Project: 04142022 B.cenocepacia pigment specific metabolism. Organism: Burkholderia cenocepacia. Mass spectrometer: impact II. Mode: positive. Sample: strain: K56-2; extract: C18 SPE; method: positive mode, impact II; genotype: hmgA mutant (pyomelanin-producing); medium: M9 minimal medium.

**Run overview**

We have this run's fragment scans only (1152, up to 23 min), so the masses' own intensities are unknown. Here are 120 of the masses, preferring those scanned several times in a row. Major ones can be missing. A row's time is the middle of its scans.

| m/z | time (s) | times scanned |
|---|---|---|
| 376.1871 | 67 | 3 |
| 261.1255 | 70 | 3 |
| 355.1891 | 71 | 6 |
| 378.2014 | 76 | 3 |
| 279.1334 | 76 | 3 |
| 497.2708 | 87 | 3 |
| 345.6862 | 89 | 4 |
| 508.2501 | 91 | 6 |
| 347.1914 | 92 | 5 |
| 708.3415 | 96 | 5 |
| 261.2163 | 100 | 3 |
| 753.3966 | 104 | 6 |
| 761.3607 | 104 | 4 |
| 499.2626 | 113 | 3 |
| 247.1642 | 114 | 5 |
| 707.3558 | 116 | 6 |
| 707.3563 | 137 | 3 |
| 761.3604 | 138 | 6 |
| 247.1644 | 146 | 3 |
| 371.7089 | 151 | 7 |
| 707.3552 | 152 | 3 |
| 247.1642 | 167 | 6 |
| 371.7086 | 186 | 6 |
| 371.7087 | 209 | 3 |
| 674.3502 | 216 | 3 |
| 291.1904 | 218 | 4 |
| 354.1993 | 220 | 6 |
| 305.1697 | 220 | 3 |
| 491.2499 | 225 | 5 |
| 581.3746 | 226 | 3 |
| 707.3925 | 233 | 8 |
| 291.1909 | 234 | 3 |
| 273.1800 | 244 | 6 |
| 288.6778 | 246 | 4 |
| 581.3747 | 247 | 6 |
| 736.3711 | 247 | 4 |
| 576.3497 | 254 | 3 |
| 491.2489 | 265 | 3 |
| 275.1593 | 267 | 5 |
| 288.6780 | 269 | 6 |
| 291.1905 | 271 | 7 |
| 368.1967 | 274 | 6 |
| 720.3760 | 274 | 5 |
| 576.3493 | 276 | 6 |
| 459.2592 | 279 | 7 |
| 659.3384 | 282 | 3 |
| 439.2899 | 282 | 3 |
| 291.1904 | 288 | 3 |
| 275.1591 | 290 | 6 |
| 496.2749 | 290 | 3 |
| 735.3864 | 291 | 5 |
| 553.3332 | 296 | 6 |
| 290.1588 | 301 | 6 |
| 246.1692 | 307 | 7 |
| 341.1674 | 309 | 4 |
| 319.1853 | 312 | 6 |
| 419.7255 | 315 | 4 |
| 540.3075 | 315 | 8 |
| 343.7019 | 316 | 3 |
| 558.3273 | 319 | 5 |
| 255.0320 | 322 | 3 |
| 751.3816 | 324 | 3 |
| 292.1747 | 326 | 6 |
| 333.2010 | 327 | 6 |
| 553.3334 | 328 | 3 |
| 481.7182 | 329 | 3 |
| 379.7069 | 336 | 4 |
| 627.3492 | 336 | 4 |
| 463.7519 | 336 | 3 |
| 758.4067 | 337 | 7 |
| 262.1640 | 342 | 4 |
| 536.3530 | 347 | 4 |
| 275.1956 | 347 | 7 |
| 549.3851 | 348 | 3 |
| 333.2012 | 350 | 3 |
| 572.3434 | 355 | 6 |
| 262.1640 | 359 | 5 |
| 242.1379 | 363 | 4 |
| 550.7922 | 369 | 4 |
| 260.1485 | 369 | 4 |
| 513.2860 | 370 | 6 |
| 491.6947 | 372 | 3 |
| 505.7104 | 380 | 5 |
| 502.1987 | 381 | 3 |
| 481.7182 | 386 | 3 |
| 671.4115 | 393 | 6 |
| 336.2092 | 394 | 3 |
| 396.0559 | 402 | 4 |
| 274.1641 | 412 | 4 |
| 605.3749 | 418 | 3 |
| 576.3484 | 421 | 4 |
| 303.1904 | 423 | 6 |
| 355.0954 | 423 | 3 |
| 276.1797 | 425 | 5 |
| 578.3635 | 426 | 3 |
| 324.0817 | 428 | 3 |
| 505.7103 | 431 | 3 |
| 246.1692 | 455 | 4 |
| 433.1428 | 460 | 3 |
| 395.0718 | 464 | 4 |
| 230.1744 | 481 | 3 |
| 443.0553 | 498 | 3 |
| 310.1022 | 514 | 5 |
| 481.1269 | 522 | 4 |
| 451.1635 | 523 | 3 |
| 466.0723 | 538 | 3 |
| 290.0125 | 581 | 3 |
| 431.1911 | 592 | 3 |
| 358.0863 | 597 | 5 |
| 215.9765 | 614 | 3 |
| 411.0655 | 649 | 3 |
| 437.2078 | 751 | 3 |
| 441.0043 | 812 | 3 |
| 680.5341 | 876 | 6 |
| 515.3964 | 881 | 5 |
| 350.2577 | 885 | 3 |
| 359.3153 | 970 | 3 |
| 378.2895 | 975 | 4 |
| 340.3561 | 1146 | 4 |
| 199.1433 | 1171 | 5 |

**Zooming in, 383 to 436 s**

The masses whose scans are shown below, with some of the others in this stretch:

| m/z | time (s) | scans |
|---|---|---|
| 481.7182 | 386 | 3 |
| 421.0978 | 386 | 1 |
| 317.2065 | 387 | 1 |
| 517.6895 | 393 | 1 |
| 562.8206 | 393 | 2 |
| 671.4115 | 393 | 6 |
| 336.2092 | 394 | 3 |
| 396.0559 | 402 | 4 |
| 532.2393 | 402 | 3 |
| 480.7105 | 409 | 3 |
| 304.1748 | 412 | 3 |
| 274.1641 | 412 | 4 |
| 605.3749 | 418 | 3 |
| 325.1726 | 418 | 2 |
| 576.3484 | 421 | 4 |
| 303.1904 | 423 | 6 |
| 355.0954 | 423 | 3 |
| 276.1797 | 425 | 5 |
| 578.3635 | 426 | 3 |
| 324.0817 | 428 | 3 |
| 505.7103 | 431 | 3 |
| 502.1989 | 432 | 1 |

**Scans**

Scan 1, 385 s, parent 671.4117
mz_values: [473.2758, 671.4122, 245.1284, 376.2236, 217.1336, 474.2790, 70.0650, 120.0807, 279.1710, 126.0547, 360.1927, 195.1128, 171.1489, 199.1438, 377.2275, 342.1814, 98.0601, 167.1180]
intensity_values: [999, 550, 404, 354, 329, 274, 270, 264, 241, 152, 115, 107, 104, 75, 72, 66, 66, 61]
Tentatively CC(C)CC(NC(=O)C(Cc1ccccc1)NC(=O)C1CCCN1C(=O)C1CCCN1C(=O)C(NC(=O)C(N)C(C)C)C(C)C)C(=O)O or a related isomer (C35H54N6O7, [M+H]+). Likely class: Polypeptides.
Annotated peaks:
671.4122: C35H55N6O7+ precursor
376.2236: C20H30N3O4+
360.1927: C19H26N3O4+
342.1814: C19H24N3O3+
279.1710: C15H23N2O3+
245.1284: C14H17N2O2+
217.1336: C13H17N2O+
199.1438: C10H19N2O2+
195.1128: C10H15N2O2+
171.1489: C9H19N2O+
167.1180: C9H15N2O+
126.0547: C6H8NO2+
120.0807: C8H10N+
98.0601: C5H8NO+
70.0650: C4H8N+

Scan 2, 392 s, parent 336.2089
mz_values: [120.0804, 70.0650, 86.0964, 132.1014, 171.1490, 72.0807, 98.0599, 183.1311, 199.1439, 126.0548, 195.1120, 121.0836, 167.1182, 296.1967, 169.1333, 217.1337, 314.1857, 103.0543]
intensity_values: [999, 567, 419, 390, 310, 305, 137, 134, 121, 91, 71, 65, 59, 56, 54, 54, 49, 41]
Formula candidates: C19H31NO2P+, score 0.60. Top candidate: [M+H]+ of C19H30NO2P. Under C19H31NO2P+: assigned ions: 217.1337 C11H22O2P+, 167.1182 C7H20O2P+.

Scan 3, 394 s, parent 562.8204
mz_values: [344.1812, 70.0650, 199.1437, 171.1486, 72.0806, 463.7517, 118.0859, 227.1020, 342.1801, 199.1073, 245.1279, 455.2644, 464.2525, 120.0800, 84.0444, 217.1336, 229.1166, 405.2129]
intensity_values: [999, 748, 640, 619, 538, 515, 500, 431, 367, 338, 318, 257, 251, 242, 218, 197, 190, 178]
Small ions: 118.0859 C5H12NO2+, 84.0444 C4H6NO+, 72.0806 C4H10N+, 70.0650 C4H8N+.

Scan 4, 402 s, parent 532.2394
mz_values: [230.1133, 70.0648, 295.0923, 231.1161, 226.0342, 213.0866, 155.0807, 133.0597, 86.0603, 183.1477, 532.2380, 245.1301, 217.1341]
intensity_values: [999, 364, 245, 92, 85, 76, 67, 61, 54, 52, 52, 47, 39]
Small ions: 86.0603 C4H8NO+, 70.0648 C4H8N+.

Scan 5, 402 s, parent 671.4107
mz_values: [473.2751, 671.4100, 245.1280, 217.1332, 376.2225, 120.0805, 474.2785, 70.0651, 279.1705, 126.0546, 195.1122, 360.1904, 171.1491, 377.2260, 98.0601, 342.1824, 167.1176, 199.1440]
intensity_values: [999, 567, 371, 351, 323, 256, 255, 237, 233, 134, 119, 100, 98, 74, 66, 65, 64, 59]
Tentatively CC(C)CC(NC(=O)C(Cc1ccccc1)NC(=O)C1CCCN1C(=O)C1CCCN1C(=O)C(NC(=O)C(N)C(C)C)C(C)C)C(=O)O or a related isomer (C35H54N6O7, [M+H]+). Likely class: Polypeptides.
Annotated peaks:
671.4100: C35H55N6O7+ precursor
376.2225: C20H30N3O4+
279.1705: C15H23N2O3+
245.1280: C14H17N2O2+
217.1332: C13H17N2O+
199.1440: C10H19N2O2+
195.1122: C10H15N2O2+
171.1491: C9H19N2O+
167.1176: C9H15N2O+
126.0546: C6H8NO2+
120.0805: C8H10N+
98.0601: C5H8NO+
70.0651: C4H8N+

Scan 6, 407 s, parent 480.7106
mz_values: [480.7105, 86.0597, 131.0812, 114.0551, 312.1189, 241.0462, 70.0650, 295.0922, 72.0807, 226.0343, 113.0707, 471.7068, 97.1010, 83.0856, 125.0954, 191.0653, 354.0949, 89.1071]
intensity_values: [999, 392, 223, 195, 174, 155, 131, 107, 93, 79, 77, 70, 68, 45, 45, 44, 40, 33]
Small ions: 114.0551 C5H8NO2+, 113.0707 C5H9N2O+, 97.1010 C7H13+, 89.1071 C4H13N2+, 86.0597 C4H8NO+, 83.0856 C6H11+, 72.0807 C4H10N+, 70.0650 C4H8N+.

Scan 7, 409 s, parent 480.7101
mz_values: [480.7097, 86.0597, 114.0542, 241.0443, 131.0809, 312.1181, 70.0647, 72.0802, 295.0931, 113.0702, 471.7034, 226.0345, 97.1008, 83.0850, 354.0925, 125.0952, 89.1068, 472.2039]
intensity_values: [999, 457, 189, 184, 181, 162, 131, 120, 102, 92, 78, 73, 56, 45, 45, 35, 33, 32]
Small ions: 97.1008 C7H13+, 89.1068 C4H13N2+, 86.0597 C4H8NO+, 83.0850 C6H11+, 72.0802 C4H10N+, 70.0647 C4H8N+.

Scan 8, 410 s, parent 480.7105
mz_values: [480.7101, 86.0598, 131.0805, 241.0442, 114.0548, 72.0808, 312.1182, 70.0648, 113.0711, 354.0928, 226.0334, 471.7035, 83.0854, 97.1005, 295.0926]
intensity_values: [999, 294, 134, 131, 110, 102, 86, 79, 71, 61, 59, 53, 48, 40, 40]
Small ions: 114.0548 C5H8NO2+, 113.0711 C5H9N2O+, 97.1005 C7H13+, 86.0598 C4H8NO+, 83.0854 C6H11+, 72.0808 C4H10N+, 70.0648 C4H8N+.

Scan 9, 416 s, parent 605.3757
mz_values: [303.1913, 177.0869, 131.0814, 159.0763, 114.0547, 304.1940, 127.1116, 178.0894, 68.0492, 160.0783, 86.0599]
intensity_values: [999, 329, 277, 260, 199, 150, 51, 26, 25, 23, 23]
Tentative composition C28H53N4O10+. Likely class: Carboxylic acids and derivatives.
Annotated peaks:
303.1913: C14H27N2O5+
177.0869: C6H13N2O4+
159.0763: C6H11N2O3+
127.1116: C8H15O+
114.0547: C5H8NO2+

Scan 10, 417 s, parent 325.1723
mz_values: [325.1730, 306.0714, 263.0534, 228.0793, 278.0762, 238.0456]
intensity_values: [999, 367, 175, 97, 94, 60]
Composition C14H26N2NaO5+; not identified further. Another ion of the same compound would help confirm this.

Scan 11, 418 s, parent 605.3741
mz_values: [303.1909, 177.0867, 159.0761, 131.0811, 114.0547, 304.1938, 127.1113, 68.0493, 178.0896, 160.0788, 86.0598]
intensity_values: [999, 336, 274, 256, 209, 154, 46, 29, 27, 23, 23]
Tentative composition C28H53N4O10+. Likely class: Carboxylic acids and derivatives.
Annotated peaks:
303.1909: C14H27N2O5+
177.0867: C6H13N2O4+
159.0761: C6H11N2O3+
127.1113: C8H15O+
114.0547: C5H8NO2+

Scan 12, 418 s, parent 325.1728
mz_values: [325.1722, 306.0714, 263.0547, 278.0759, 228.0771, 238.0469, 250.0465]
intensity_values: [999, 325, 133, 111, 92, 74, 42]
Composition C14H26N2NaO5+; not identified further. Another ion of the same compound would help confirm this.

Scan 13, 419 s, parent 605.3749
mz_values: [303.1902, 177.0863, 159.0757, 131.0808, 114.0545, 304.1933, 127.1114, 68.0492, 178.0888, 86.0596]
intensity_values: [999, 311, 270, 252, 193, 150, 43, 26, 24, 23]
Tentative composition C28H53N4O10+. Likely class: Carboxylic acids and derivatives.
Annotated peaks:
303.1902: C14H27N2O5+
177.0863: C6H13N2O4+
159.0757: C6H11N2O3+
127.1114: C8H15O+
114.0545: C5H8NO2+

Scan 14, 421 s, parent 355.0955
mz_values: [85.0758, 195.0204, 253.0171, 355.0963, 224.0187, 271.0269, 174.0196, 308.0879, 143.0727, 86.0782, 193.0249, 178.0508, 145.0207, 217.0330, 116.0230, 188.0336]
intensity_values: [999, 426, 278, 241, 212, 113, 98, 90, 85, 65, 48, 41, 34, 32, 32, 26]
Formula candidates: C15H19N2O6S+, score 0.55. Top candidate: [M+H]+ of C15H18N2O6S. Under C15H19N2O6S+: fragment formulas: 271.0269 C11H11O6S+, 253.0171 C11H9O5S+, 224.0187 C9H6NO6+, 193.0249 C8H5N2O4+, 178.0508 C9H8NO3+, 85.0758 C4H9N2+.

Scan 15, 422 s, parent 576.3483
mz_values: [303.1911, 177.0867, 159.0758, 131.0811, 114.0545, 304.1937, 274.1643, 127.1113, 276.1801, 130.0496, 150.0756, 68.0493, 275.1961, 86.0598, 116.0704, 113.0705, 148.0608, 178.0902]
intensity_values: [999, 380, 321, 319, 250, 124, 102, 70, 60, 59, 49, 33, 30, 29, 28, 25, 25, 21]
Small ions: 130.0496 C5H8NO3+.

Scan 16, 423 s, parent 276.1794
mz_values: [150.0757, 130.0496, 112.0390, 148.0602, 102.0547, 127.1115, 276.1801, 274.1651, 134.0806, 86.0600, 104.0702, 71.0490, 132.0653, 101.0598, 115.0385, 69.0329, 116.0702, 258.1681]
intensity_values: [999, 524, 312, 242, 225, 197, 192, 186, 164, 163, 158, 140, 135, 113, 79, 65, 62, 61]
Tentative composition C13H26NO5+.
Annotated peaks:
276.1801: C13H26NO5+ precursor
258.1681: C13H24NO4+ (H2O lost)
150.0757: C5H12NO4+
148.0602: C5H10NO4+
134.0806: C5H12NO3+
132.0653: C5H10NO3+
130.0496: C5H8NO3+
127.1115: C8H15O+
116.0702: C5H10NO2+
115.0385: C5H7O3+
112.0390: C5H6NO2+
104.0702: C4H10NO2+
102.0547: C4H8NO2+
101.0598: C5H9O2+
86.0600: C4H8NO+
71.0490: C4H7O+
69.0329: C4H5O+

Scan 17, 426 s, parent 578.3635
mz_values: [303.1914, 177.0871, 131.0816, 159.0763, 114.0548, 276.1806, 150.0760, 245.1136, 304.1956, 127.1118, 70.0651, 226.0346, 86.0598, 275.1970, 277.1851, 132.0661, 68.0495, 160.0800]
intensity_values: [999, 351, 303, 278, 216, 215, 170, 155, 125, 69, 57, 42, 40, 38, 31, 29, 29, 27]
Small ions: 114.0548 C5H8NO2+, 70.0651 C4H8N+.

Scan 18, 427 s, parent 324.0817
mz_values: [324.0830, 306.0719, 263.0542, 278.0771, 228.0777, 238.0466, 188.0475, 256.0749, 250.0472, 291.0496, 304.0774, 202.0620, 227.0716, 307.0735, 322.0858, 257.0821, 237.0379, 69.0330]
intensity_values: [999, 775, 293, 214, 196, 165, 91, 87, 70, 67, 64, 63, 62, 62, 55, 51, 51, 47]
Tentative composition C14H15FN3O3S+.
Annotated peaks:
324.0830: C14H15FN3O3S+ precursor
306.0719: C14H13FN3O2S+ (H2O lost)
304.0774: C14H14N3O3S+ (HF lost)
278.0771: C13H13FN3OS+ (CH2O2 lost)
256.0749: C10H14N3O3S+ (C4HF lost)
237.0379: C12H10FO2S+ (C2H5N3O lost)
69.0330: C4H5O+

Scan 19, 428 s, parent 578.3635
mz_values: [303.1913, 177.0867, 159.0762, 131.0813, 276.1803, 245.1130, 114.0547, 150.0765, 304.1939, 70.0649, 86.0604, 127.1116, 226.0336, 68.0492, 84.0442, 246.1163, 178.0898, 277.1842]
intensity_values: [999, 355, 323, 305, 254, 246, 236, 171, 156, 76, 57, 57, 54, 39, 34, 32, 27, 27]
Small ions: 114.0547 C5H8NO2+, 86.0604 C4H8NO+, 70.0649 C4H8N+.

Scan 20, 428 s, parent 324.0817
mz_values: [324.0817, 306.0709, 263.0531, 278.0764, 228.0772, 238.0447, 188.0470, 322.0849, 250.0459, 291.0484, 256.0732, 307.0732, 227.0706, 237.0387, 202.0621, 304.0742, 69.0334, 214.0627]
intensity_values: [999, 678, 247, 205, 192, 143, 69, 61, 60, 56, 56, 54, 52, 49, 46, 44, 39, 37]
Tentative composition C14H15FN3O3S+.
Annotated peaks:
324.0817: C14H15FN3O3S+ precursor
306.0709: C14H13FN3O2S+ (H2O lost)
304.0742: C14H14N3O3S+ (HF lost)
278.0764: C13H13FN3OS+ (CH2O2 lost)
237.0387: C12H10FO2S+ (C2H5N3O lost)
69.0334: C4H5O+

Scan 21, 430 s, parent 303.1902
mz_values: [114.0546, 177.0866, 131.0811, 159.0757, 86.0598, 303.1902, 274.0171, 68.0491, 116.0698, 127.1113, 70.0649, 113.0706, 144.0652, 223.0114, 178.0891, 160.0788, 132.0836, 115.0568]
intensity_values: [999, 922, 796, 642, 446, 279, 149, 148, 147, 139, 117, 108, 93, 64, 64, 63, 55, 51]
C14H27N2O5+; most likely C14H26N2O5 as [M+H]+. No structure assigned. Likely class: Carboxylic acids and derivatives.
Annotated peaks:
303.1902: C14H27N2O5+ precursor
177.0866: C6H13N2O4+
159.0757: C6H11N2O3+
144.0652: C6H10NO3+
127.1113: C8H15O+
116.0698: C5H10NO2+
114.0546: C5H8NO2+
113.0706: C5H9N2O+
86.0598: C4H8NO+
70.0649: C4H8N+
68.0491: C4H6N+

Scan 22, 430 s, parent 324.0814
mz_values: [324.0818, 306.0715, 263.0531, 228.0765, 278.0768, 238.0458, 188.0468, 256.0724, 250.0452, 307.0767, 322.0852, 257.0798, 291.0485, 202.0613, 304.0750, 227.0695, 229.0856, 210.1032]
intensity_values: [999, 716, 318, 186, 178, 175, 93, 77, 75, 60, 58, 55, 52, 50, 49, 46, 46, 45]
Tentative composition C14H15FN3O3S+.
Annotated peaks:
324.0818: C14H15FN3O3S+ precursor
306.0715: C14H13FN3O2S+ (H2O lost)
304.0750: C14H14N3O3S+ (HF lost)
278.0768: C13H13FN3OS+ (CH2O2 lost)
256.0724: C13H10N3O3+

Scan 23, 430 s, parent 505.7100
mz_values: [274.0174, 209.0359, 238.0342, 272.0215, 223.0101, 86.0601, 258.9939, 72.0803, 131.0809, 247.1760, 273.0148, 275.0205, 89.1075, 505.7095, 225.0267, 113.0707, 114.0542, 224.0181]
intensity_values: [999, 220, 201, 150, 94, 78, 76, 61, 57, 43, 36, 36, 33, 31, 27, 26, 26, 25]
Small ions: 86.0601 C4H8NO+, 72.0803 C4H10N+.

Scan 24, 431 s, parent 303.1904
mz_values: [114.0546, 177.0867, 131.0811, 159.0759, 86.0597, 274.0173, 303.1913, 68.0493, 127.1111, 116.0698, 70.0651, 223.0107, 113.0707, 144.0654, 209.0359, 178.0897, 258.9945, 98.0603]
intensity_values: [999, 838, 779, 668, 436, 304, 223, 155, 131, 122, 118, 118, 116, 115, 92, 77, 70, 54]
C14H27N2O5+; most likely C14H26N2O5 as [M+H]+. No structure assigned. Likely class: Carboxylic acids and derivatives.
Annotated peaks:
303.1913: C14H27N2O5+ precursor
177.0867: C6H13N2O4+
159.0759: C6H11N2O3+
144.0654: C6H10NO3+
127.1111: C8H15O+
116.0698: C5H10NO2+
114.0546: C5H8NO2+
113.0707: C5H9N2O+
98.0603: C5H8NO+
86.0597: C4H8NO+
70.0651: C4H8N+
68.0493: C4H6N+

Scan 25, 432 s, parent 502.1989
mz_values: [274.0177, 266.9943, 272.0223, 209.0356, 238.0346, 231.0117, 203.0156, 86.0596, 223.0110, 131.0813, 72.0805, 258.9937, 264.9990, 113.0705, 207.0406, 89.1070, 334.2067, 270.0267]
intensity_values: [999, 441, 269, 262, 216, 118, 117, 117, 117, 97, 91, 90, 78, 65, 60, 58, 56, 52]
Small ions: 89.1070 C4H13N2+, 86.0596 C4H8NO+, 72.0805 C4H10N+.

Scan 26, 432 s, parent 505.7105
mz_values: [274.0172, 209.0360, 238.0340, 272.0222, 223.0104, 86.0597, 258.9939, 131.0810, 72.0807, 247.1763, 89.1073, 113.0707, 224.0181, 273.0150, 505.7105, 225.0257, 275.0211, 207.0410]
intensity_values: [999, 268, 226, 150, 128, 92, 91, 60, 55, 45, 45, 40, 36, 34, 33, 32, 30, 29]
Small ions: 86.0597 C4H8NO+, 72.0807 C4H10N+.

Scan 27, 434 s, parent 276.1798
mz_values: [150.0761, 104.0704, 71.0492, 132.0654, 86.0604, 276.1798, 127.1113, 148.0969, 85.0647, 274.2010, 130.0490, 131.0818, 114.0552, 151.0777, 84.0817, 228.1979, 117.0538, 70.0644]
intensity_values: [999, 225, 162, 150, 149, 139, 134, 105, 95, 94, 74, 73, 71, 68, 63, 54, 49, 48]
Tentative composition C13H26NO5+.
Annotated peaks:
276.1798: C13H26NO5+ precursor
150.0761: C5H12NO4+
148.0969: C6H14NO3+
132.0654: C5H10NO3+
130.0490: C5H8NO3+
127.1113: C8H15O+
117.0538: C5H9O3+
114.0552: C5H8NO2+
104.0704: C4H10NO2+
86.0604: C4H8NO+
85.0647: C5H9O+
84.0817: C5H10N+
71.0492: C4H7O+
70.0644: C4H8N+

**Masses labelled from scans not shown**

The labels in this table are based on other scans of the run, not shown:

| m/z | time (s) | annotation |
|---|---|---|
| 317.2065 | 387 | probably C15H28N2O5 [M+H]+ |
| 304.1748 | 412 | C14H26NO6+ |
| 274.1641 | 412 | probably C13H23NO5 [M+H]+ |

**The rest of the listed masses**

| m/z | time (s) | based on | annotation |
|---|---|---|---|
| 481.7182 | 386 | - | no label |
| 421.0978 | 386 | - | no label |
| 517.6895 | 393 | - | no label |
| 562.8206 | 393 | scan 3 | no label |
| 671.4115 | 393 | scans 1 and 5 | tentatively CC(C)CC(NC(=O)C(Cc1ccccc1)NC(=O)C1CCCN1C(=O)C1CCCN1C(=O)C(NC(=O)C(N)C(C)C)C(C)C)C(=O)O or an isomer, C35H54N6O7 [M+H]+ |
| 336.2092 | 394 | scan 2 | no label |
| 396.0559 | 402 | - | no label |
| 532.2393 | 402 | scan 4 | no label |
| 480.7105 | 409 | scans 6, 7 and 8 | no label |
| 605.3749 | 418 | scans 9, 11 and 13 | tentatively C28H53N4O10+ |
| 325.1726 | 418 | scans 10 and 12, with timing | probably [M+Na]+ of the molecule that gives 303.1904 (C14H26N2O5) |
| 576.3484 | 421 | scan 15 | no label |
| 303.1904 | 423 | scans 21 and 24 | probably C14H26N2O5 [M+H]+ |
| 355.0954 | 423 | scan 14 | no label |
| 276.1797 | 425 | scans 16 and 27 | tentatively C13H26NO5+ |
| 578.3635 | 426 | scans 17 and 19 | no label |
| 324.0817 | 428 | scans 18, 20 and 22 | tentatively C14H15FN3O3S+ |
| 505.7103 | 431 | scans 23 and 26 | no label |
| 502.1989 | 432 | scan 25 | no label |

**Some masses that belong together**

- At 423 s, 2 masses probably come from one molecule, C14H26N2O5: 303.1904 [M+H]+ and 325.1726 [M+Na]+.